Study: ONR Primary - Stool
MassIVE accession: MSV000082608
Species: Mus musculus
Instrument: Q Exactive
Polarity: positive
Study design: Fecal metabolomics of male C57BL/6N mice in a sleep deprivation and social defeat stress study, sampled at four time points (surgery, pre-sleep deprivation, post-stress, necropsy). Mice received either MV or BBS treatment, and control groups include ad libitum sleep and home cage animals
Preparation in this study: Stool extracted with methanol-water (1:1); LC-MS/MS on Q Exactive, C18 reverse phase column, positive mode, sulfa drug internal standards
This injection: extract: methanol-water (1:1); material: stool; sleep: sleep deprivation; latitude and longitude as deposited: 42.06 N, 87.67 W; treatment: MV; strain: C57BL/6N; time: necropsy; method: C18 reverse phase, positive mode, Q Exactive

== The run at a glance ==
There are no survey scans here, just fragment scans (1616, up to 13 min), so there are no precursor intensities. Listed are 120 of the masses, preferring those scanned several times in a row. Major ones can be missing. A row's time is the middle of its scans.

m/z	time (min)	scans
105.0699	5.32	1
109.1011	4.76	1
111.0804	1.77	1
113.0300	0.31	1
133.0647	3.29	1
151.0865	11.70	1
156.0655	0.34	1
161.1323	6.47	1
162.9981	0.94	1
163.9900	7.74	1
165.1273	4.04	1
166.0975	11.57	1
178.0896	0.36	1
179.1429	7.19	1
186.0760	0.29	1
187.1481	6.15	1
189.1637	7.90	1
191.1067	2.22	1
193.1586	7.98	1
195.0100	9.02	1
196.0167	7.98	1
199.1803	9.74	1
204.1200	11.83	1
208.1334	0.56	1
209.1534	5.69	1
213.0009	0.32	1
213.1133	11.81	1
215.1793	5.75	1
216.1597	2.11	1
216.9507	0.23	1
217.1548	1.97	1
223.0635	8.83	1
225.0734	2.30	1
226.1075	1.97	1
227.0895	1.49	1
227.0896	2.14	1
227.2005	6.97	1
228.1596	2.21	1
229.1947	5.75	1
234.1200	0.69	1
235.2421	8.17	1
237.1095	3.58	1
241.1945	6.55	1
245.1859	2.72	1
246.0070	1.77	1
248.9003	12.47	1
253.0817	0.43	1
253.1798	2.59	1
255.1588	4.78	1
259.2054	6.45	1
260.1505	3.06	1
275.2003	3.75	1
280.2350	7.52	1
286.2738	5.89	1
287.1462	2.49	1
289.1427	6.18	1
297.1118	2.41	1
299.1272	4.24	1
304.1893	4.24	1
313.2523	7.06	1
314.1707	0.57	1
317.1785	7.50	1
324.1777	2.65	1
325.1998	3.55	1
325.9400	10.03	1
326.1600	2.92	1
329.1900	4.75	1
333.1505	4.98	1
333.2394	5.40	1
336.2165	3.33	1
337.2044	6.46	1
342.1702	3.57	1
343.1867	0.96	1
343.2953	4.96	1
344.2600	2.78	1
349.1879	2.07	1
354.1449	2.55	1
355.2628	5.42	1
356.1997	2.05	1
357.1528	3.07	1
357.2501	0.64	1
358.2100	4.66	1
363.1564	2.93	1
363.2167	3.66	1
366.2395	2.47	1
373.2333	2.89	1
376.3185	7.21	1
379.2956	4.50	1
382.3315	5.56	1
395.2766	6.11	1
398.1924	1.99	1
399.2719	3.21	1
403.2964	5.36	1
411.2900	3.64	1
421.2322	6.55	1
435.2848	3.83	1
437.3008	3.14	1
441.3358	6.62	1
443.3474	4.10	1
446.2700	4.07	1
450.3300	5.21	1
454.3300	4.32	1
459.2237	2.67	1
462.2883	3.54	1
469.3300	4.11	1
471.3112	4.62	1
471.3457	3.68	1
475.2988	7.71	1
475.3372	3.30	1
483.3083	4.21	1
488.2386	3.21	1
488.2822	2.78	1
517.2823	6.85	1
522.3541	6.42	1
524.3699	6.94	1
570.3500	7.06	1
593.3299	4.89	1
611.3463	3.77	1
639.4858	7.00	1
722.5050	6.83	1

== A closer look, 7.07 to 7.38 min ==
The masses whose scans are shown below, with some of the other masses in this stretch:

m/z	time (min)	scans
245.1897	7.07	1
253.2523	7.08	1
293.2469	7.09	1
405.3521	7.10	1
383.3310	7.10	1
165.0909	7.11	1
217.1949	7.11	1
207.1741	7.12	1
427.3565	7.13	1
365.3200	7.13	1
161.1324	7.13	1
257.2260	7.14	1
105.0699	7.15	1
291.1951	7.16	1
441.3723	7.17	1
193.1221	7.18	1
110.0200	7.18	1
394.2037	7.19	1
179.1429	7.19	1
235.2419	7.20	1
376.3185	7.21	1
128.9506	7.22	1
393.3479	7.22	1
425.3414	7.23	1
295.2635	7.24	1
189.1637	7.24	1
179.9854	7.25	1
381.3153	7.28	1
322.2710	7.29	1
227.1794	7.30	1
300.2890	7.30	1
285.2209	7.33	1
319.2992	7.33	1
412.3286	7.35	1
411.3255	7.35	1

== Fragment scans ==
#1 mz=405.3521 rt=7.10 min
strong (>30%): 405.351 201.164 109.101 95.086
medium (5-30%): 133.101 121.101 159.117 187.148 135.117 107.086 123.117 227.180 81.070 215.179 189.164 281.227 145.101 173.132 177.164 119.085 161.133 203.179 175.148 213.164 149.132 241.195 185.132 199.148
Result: Ion formula C30H45+; adduct and structure open. Estimated probability 0.98.
Peak assignments:
  m/z 81.070 C6H9+
  m/z 95.086 C7H11+
  m/z 107.086 C8H11+
  m/z 109.101 C8H13+
  m/z 119.085 C9H11+
  m/z 121.101 C9H13+
  m/z 123.117 C9H15+
  m/z 133.101 C10H13+
  m/z 135.117 C10H15+
  m/z 145.101 C11H13+
  m/z 149.132 C11H17+
  m/z 159.117 C12H15+
  m/z 161.133 C12H17+
  m/z 173.132 C13H17+
  m/z 175.148 C13H19+
  m/z 177.164 C13H21+
  m/z 185.132 C14H17+
  m/z 187.148 C14H19+
  m/z 189.164 C14H21+
  m/z 199.148 C15H19+
  m/z 201.164 C15H21+
  m/z 203.179 C15H23+
  m/z 213.164 C16H21+
  m/z 215.179 C16H23+
  m/z 227.180 C17H23+
  m/z 241.195 C18H25+
  m/z 281.227 C21H29+
  m/z 405.351 C30H45+ (precursor)

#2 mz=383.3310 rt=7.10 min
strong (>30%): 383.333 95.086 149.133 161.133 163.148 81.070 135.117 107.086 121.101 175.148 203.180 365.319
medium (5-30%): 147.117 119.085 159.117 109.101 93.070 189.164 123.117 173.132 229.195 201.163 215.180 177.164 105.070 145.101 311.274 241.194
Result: Ion formula C27H43O+; adduct and structure open. Estimated probability 1.00. Likely class: Steroids and steroid derivatives.
Peak assignments:
  m/z 81.070 C6H9+
  m/z 93.070 C7H9+
  m/z 95.086 C7H11+
  m/z 105.070 C8H9+
  m/z 107.086 C8H11+
  m/z 109.101 C8H13+
  m/z 119.085 C9H11+
  m/z 121.101 C9H13+
  m/z 123.117 C9H15+
  m/z 135.117 C10H15+
  m/z 145.101 C11H13+
  m/z 147.117 C11H15+
  m/z 149.133 C11H17+
  m/z 159.117 C12H15+
  m/z 161.133 C12H17+
  m/z 163.148 C12H19+
  m/z 173.132 C13H17+
  m/z 175.148 C13H19+
  m/z 177.164 C13H21+
  m/z 189.164 C14H21+
  m/z 201.163 C15H21+
  m/z 203.180 C15H23+
  m/z 215.180 C16H23+
  m/z 229.195 C17H25+
  m/z 241.194 C18H25+
  m/z 311.274 C23H35+
  m/z 365.319 C27H41+
  m/z 383.333 C27H43O+ (precursor)

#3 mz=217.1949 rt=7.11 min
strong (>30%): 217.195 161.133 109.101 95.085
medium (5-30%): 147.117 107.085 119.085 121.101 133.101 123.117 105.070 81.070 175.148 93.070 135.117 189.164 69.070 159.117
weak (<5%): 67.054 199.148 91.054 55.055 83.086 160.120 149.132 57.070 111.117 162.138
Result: Ion formula C16H25+; adduct and structure open. Estimated probability 1.00.
Peak assignments:
  m/z 55.055 C4H7+
  m/z 67.054 C5H7+
  m/z 69.070 C5H9+
  m/z 81.070 C6H9+
  m/z 83.086 C6H11+
  m/z 91.054 C7H7+
  m/z 93.070 C7H9+
  m/z 95.085 C7H11+
  m/z 105.070 C8H9+
  m/z 107.085 C8H11+
  m/z 109.101 C8H13+
  m/z 119.085 C9H11+
  m/z 121.101 C9H13+
  m/z 123.117 C9H15+
  m/z 133.101 C10H13+
  m/z 135.117 C10H15+
  m/z 147.117 C11H15+
  m/z 159.117 C12H15+
  m/z 161.133 C12H17+
  m/z 175.148 C13H19+
  m/z 189.164 C14H21+
  m/z 217.195 C16H25+ (precursor)

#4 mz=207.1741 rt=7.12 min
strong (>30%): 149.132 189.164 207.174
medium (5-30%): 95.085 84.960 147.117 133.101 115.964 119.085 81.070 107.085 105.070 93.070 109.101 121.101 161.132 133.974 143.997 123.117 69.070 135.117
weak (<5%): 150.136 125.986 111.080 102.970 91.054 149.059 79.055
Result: Ion formula C14H23O+; adduct and structure open. Estimated probability 1.00.
Peak assignments:
  m/z 69.070 C5H9+
  m/z 81.070 C6H9+
  m/z 93.070 C7H9+
  m/z 95.085 C7H11+
  m/z 105.070 C8H9+
  m/z 107.085 C8H11+
  m/z 109.101 C8H13+
  m/z 119.085 C9H11+
  m/z 121.101 C9H13+
  m/z 123.117 C9H15+
  m/z 133.101 C10H13+
  m/z 135.117 C10H15+
  m/z 147.117 C11H15+
  m/z 149.132 C11H17+
  m/z 161.132 C12H17+
  m/z 189.164 C14H21+
  m/z 207.174 C14H23O+ (precursor)

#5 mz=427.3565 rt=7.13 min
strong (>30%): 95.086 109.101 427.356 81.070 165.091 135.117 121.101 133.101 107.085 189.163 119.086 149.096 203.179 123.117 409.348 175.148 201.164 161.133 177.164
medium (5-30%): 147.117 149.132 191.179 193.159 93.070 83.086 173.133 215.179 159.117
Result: Ion formula C29H47O2+; adduct and structure open. Estimated probability 1.00.
Peak assignments:
  m/z 81.070 C6H9+
  m/z 83.086 C6H11+
  m/z 93.070 C7H9+
  m/z 95.086 C7H11+
  m/z 107.085 C8H11+
  m/z 109.101 C8H13+
  m/z 119.086 C9H11+
  m/z 121.101 C9H13+
  m/z 123.117 C9H15+
  m/z 133.101 C10H13+
  m/z 135.117 C10H15+
  m/z 147.117 C11H15+
  m/z 149.096 C10H13O+
  m/z 149.132 C11H17+
  m/z 159.117 C12H15+
  m/z 161.133 C12H17+
  m/z 165.091 C10H13O2+
  m/z 173.133 C13H17+
  m/z 175.148 C13H19+
  m/z 177.164 C13H21+
  m/z 189.163 C14H21+
  m/z 191.179 C14H23+
  m/z 193.159 C13H21O+
  m/z 201.164 C15H21+
  m/z 203.179 C15H23+
  m/z 215.179 C16H23+
  m/z 409.348 C29H45O+
  m/z 427.356 C29H47O2+ (precursor)

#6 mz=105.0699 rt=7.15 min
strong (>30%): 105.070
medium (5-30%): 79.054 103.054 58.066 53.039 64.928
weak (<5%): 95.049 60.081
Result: Ion formula C8H9+; adduct and structure open. Estimated probability 1.00.
Peak assignments:
  m/z 53.039 C4H5+
  m/z 79.054 C6H7+
  m/z 105.070 C8H9+ (precursor)

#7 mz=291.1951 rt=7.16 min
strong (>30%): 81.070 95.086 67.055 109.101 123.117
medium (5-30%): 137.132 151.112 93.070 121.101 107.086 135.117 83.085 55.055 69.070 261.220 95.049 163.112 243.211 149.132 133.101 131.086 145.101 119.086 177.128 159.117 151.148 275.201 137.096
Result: Level 3: related to FA 18:4, with +O -H2 (+13.9793 Da). Ion C18H27O3+, neutral C18H26O3. The formula is firmer than the structure.
Peak assignments:
  m/z 55.055 C4H7+
  m/z 67.055 C5H7+
  m/z 69.070 C5H9+
  m/z 81.070 C6H9+
  m/z 83.085 C6H11+
  m/z 93.070 C7H9+
  m/z 95.049 C6H7O+
  m/z 95.086 C7H11+
  m/z 107.086 C8H11+
  m/z 109.101 C8H13+
  m/z 119.086 C9H11+
  m/z 121.101 C9H13+
  m/z 123.117 C9H15+
  m/z 131.086 C10H11+
  m/z 133.101 C10H13+
  m/z 135.117 C10H15+
  m/z 137.096 C9H13O+
  m/z 145.101 C11H13+
  m/z 149.132 C11H17+
  m/z 151.112 C10H15O+
  m/z 159.117 C12H15+
  m/z 163.112 C11H15O+
  m/z 177.128 C12H17O+

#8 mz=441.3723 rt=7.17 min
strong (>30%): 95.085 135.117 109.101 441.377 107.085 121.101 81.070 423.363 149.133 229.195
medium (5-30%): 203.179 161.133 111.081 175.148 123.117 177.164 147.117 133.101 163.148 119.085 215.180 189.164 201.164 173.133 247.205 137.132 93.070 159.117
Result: Ion C30H49O2+, likely [M+H]+ of C30H48O2; structure open. Estimated probability 0.82. Likely class: Prenol lipids.
Peak assignments:
  m/z 81.070 C6H9+
  m/z 93.070 C7H9+
  m/z 95.085 C7H11+
  m/z 107.085 C8H11+
  m/z 109.101 C8H13+
  m/z 111.081 C7H11O+
  m/z 119.085 C9H11+
  m/z 121.101 C9H13+
  m/z 123.117 C9H15+
  m/z 133.101 C10H13+
  m/z 135.117 C10H15+
  m/z 137.132 C10H17+
  m/z 147.117 C11H15+
  m/z 149.133 C11H17+
  m/z 159.117 C12H15+
  m/z 161.133 C12H17+
  m/z 163.148 C12H19+
  m/z 173.133 C13H17+
  m/z 175.148 C13H19+
  m/z 177.164 C13H21+
  m/z 189.164 C14H21+
  m/z 201.164 C15H21+
  m/z 203.179 C15H23+
  m/z 215.180 C16H23+
  m/z 229.195 C17H25+
  m/z 247.205 C17H27O+
  m/z 423.363 C30H47O+
  m/z 441.377 C30H49O2+ (precursor)
Candidates, with the chance of each:
  Soyaspongenol C, CC1(C)C=CC2(C)CCC3(C)C(=CCC4C5(C)CCC(O)C(C)(CO)C5CCC43C)C2C1 as [M+H]+ 0.23
  soyasapogenol B, CC1(C)CC(O)C2(C)CCC3(C)C(=CCC4C5(C)CCC(O)C(C)(CO)C5CCC43C)C2C1 as [M+H-H2O]+ 0.08
  CC1C(=O)CCC2C1(C)CCC1C2(C)CCC2(C)C3CC(C)(CO)CCC3(CO)CCC12C as [M+H-H2O]+ 0.03
  not listed 0.66

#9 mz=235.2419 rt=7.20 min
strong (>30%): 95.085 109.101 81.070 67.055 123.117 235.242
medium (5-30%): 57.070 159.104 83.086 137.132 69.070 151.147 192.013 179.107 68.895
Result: Ion formula C17H31+; adduct and structure open. Estimated probability 1.00.
Peak assignments:
  m/z 57.070 C4H9+
  m/z 67.055 C5H7+
  m/z 69.070 C5H9+
  m/z 81.070 C6H9+
  m/z 83.086 C6H11+
  m/z 95.085 C7H11+
  m/z 109.101 C8H13+
  m/z 123.117 C9H15+
  m/z 137.132 C10H17+
  m/z 151.147 C11H19+
  m/z 235.242 C17H31+ (precursor)
Candidates, with the chance of each:
  heptadeca-8,10-dien-7-ol, CCCCCCC=CC=CC(O)CCCCCC as [M+H-H2O]+ 0.09
  heptadeca-9,11-dien-8-ol, CCCCCC=CC=CC(O)CCCCCCC as [M+H-H2O]+ 0.09
  heptadeca-7,9-dien-6-ol, CCCCCCCC=CC=CC(O)CCCCC as [M+H-H2O]+ 0.09
  3Z,6Z,9Z-Heptadecatriene, CCC=CCC=CCC=CCCCCCCC as [M+H]+ 0.08
  not listed 0.65

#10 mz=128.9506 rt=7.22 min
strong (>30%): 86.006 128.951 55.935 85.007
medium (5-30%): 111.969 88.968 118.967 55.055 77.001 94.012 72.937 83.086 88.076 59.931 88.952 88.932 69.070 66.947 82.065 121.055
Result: Reads as inorganic or metal-containing ion. A better scan would help confirm this. Estimated probability 0.78.

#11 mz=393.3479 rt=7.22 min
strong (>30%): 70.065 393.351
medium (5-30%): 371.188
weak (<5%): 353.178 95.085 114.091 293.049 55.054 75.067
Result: Ranked ion formulas (unconfirmed): C24H45N2O2+, score 0.58. The first would be C24H44N2O2 as [M+H]+. Assuming C24H45N2O2+: fragment formulas: 114.091 C6H12NO+, 95.085 C7H11+, 70.065 C4H8N+.

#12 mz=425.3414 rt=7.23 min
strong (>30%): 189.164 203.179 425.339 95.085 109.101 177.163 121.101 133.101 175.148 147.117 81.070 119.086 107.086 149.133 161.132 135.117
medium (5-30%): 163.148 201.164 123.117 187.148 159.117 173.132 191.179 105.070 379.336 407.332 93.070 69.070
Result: Level 3: related to the [M+H-H2O]+ ion of Ursolic acid, CC1CCC2(C(=O)O)CCC3(C)C(=CCC4C5(C)CCC(O)C(C)(C)C5CCC43C)C2C1C, with -CH2 (-14.0157 Da). That gives C29H45O2+. The link is tentative.
Peak assignments:
  m/z 69.070 C5H9+
  m/z 81.070 C6H9+
  m/z 93.070 C7H9+
  m/z 95.085 C7H11+
  m/z 105.070 C8H9+
  m/z 107.086 C8H11+
  m/z 109.101 C8H13+
  m/z 119.086 C9H11+
  m/z 121.101 C9H13+
  m/z 123.117 C9H15+
  m/z 133.101 C10H13+
  m/z 135.117 C10H15+
  m/z 147.117 C11H15+
  m/z 149.133 C11H17+
  m/z 159.117 C12H15+
  m/z 161.132 C12H17+
  m/z 163.148 C12H19+
  m/z 173.132 C13H17+
  m/z 175.148 C13H19+
  m/z 177.163 C13H21+
  m/z 187.148 C14H19+
  m/z 189.164 C14H21+
  m/z 191.179 C14H23+
  m/z 201.164 C15H21+
  m/z 203.179 C15H23+
  m/z 379.336 C28H43+
  m/z 425.339 C29H45O2+ (precursor)

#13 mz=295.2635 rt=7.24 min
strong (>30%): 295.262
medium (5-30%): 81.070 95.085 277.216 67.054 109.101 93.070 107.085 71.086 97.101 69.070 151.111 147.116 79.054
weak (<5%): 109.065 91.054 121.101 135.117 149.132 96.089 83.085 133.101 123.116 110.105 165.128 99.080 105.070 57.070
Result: Tentatively the lipid FA 18:1;O methyl ester (C19H36O3, [M+H-H2O]+). Estimated probability 0.62.
Peak assignments:
  m/z 57.070 C4H9+
  m/z 67.054 C5H7+
  m/z 69.070 C5H9+
  m/z 71.086 C5H11+
  m/z 79.054 C6H7+
  m/z 81.070 C6H9+
  m/z 83.085 C6H11+
  m/z 91.054 C7H7+
  m/z 93.070 C7H9+
  m/z 95.085 C7H11+
  m/z 97.101 C7H13+
  m/z 99.080 C6H11O+
  m/z 105.070 C8H9+
  m/z 107.085 C8H11+
  m/z 109.065 C7H9O+
  m/z 109.101 C8H13+
  m/z 121.101 C9H13+
  m/z 123.116 C9H15+
  m/z 133.101 C10H13+
  m/z 135.117 C10H15+
  m/z 147.116 C11H15+
  m/z 149.132 C11H17+
  m/z 151.111 C10H15O+
  m/z 165.128 C11H17O+
  m/z 295.262 C19H35O2+ (precursor)

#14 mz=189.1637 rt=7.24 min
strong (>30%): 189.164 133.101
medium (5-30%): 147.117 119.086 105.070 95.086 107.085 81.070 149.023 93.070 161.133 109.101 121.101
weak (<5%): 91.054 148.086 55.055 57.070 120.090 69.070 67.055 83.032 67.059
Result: Ion formula C14H21+; adduct and structure open. Estimated probability 1.00.
Peak assignments:
  m/z 55.055 C4H7+
  m/z 57.070 C4H9+
  m/z 81.070 C6H9+
  m/z 91.054 C7H7+
  m/z 93.070 C7H9+
  m/z 95.086 C7H11+
  m/z 105.070 C8H9+
  m/z 107.085 C8H11+
  m/z 109.101 C8H13+
  m/z 119.086 C9H11+
  m/z 121.101 C9H13+
  m/z 133.101 C10H13+
  m/z 147.117 C11H15+
  m/z 161.133 C12H17+
  m/z 189.164 C14H21+ (precursor)
Candidates for C14H22O [M+H-H2O]+, with the chance of each:
  C=C(C)C1CCC2(C)CCC(O)C=C2C1 0.09
  CC1(O)CCC2C=CCC3C(C21)C3(C)C (in silico) 0.03
  CC1=CC2(C=CC(C)O2)C(C(C)C)CC1 0.03
  not listed 0.85

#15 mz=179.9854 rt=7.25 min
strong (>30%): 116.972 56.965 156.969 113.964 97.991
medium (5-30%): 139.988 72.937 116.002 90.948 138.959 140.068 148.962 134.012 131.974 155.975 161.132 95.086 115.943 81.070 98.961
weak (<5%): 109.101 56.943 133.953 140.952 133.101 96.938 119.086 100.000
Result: Reads as inorganic or metal-containing ion. Estimated probability 0.80.

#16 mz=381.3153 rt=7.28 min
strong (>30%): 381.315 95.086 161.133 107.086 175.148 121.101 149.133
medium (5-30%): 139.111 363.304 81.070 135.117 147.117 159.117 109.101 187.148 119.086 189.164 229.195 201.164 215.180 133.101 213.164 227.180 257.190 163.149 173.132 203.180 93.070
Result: Ion formula C27H41O+; adduct and structure open. Estimated probability 0.96. Likely class: Steroids and steroid derivatives.
Peak assignments:
  m/z 81.070 C6H9+
  m/z 93.070 C7H9+
  m/z 95.086 C7H11+
  m/z 107.086 C8H11+
  m/z 109.101 C8H13+
  m/z 119.086 C9H11+
  m/z 121.101 C9H13+
  m/z 133.101 C10H13+
  m/z 135.117 C10H15+
  m/z 139.111 C9H15O+
  m/z 147.117 C11H15+
  m/z 149.133 C11H17+
  m/z 159.117 C12H15+
  m/z 161.133 C12H17+
  m/z 163.149 C12H19+
  m/z 173.132 C13H17+
  m/z 175.148 C13H19+
  m/z 187.148 C14H19+
  m/z 189.164 C14H21+
  m/z 201.164 C15H21+
  m/z 203.180 C15H23+
  m/z 213.164 C16H21+
  m/z 215.180 C16H23+
  m/z 227.180 C17H23+
  m/z 229.195 C17H25+
  m/z 257.190 C18H25O+
  m/z 363.304 C27H39+
  m/z 381.315 C27H41O+ (precursor)

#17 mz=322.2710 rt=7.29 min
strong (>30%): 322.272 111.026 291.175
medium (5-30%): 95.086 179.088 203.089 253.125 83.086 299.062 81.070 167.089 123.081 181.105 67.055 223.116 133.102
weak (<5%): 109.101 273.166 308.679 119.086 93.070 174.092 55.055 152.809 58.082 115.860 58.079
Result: Ion formula C18H37NNaO2+; adduct and structure open. This ion alone may not settle the call.

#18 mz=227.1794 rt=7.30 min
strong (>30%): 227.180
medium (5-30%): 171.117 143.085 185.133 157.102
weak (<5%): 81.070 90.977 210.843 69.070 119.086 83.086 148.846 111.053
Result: Ion formula C17H23+; adduct and structure open. Estimated probability 1.00.
Peak assignments:
  m/z 69.070 C5H9+
  m/z 81.070 C6H9+
  m/z 83.086 C6H11+
  m/z 119.086 C9H11+
  m/z 143.085 C11H11+
  m/z 157.102 C12H13+
  m/z 171.117 C13H15+
  m/z 185.133 C14H17+
  m/z 227.180 C17H23+ (precursor)

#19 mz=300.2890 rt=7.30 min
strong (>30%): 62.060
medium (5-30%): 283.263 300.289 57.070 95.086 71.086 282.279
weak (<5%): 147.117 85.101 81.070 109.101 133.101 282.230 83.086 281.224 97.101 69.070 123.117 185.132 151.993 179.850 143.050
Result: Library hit: Palmitoylethanolamide; C18H37NO2; [M+H]+; CCCCCCCCCCCCCCCC(=O)NCCO. In shorthand, NAE 16:0. The spectrum does not place double bonds or branches. (Organic acids and derivatives > Carboximidic acids and derivatives).
Peak assignments:
  m/z 57.070 C4H9+
  m/z 62.060 C2H8NO+
  m/z 69.070 C5H9+
  m/z 71.086 C5H11+
  m/z 81.070 C6H9+
  m/z 83.086 C6H11+
  m/z 85.101 C6H13+
  m/z 95.086 C7H11+
  m/z 97.101 C7H13+
  m/z 109.101 C8H13+
  m/z 123.117 C9H15+
  m/z 282.279 C18H36NO+
  m/z 283.263 C18H35O2+
  m/z 300.289 C18H38NO2+ (precursor)

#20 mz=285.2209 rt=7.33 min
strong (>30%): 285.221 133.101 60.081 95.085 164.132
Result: Tentative composition C20H29O+. Estimated probability 0.90. Likely class: Prenol lipids.
Peak assignments:
  m/z 95.085 C7H11+
  m/z 133.101 C10H13+
  m/z 285.221 C20H29O+ (precursor)
Candidates for C20H28O [M+H]+, with the chance of each:
  CC1=CCCC2C(=O)CC3=C(C)C4CCC3(C)C(C4)CC12 0.12
  not listed 0.88

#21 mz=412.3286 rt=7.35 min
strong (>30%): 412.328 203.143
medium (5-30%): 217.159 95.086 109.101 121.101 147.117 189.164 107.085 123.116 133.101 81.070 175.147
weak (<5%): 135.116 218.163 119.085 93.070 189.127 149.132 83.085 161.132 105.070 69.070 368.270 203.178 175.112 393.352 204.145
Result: Ion C28H43O2+, likely [M+H]+ of C28H42O2; structure open. The selected precursor is its M+1 isotope peak. Estimated probability 0.82.

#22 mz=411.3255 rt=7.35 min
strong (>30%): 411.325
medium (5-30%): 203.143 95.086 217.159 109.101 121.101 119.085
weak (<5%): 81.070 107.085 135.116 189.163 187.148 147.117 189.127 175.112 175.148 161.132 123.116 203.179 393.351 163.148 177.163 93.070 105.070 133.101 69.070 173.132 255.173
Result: Ion formula C28H43O2+; adduct and structure open. Estimated probability 0.99.
Peak assignments:
  m/z 69.070 C5H9+
  m/z 81.070 C6H9+
  m/z 93.070 C7H9+
  m/z 95.086 C7H11+
  m/z 105.070 C8H9+
  m/z 107.085 C8H11+
  m/z 109.101 C8H13+
  m/z 119.085 C9H11+
  m/z 121.101 C9H13+
  m/z 123.116 C9H15+
  m/z 133.101 C10H13+
  m/z 135.116 C10H15+
  m/z 147.117 C11H15+
  m/z 161.132 C12H17+
  m/z 163.148 C12H19+
  m/z 173.132 C13H17+
  m/z 175.112 C12H15O+
  m/z 175.148 C13H19+
  m/z 177.163 C13H21+
  m/z 187.148 C14H19+
  m/z 189.127 C13H17O+
  m/z 189.163 C14H21+
  m/z 203.143 C14H19O+
  m/z 203.179 C15H23+
  m/z 217.159 C15H21O+
  m/z 411.325 C28H43O2+ (precursor)

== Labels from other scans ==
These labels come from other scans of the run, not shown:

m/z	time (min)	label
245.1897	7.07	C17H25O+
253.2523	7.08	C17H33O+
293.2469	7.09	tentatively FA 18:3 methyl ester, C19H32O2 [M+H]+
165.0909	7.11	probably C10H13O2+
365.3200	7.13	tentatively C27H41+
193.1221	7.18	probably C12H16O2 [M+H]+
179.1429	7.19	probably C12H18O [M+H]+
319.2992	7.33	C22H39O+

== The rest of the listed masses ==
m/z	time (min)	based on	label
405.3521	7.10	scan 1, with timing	probably [M+H-2H2O]+ of the molecule that gives 441.3723 (C30H48O2)
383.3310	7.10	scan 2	C27H43O+
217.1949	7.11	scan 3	C16H25+
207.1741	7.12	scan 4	C14H23O+
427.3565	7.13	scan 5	C29H47O2+
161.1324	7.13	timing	probably [M+H-H2O]+ of the molecule that gives 179.1429 (C12H18O)
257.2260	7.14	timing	probably [M+H-2H2O]+ of the molecule that gives 293.2469 (tentatively FA 18:3 methyl ester)
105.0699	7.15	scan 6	C8H9+
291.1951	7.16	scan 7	C18H27O3+
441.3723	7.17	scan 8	probably C30H48O2 [M+H]+
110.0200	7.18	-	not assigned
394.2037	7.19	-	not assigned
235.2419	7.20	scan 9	C17H31+
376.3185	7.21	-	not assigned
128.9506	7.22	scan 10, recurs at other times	probably an inorganic or metal-containing ion (perhaps background, or a peak's tail)
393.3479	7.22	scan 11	not assigned
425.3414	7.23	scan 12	C29H45O2+
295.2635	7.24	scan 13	tentatively FA 18:1;O methyl ester, C19H36O3 [M+H-H2O]+
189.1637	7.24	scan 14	C14H21+
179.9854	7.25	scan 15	probably an inorganic or metal-containing ion
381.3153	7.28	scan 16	C27H41O+
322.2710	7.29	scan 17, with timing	probably [M+Na]+ of the molecule that gives 300.2890 (putatively Palmitoylethanolamide or an isomer)
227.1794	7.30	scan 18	C17H23+
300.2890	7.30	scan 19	putatively Palmitoylethanolamide or an isomer, C18H37NO2 [M+H]+
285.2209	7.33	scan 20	tentatively C20H29O+
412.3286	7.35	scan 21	perhaps an isotope peak of C28H43O2+
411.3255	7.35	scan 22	C28H43O2+

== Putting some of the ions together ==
- At 7.09 min, 2 masses probably come from one molecule, tentatively FA 18:3 methyl ester (C19H32O2): 293.2469 [M+H]+ and 257.2260 [M+H-2H2O]+.
- At 7.17 min, 2 masses probably come from one molecule, C30H48O2: 441.3723 [M+H]+ and 405.3521 [M+H-2H2O]+.
- At 7.19 min, 2 masses probably come from one molecule, C12H18O: 179.1429 [M+H]+ and 161.1324 [M+H-H2O]+.
- At 7.30 min, 2 masses probably come from one molecule, putatively Palmitoylethanolamide or an isomer (C18H37NO2): 300.2890 [M+H]+ and 322.2710 [M+Na]+.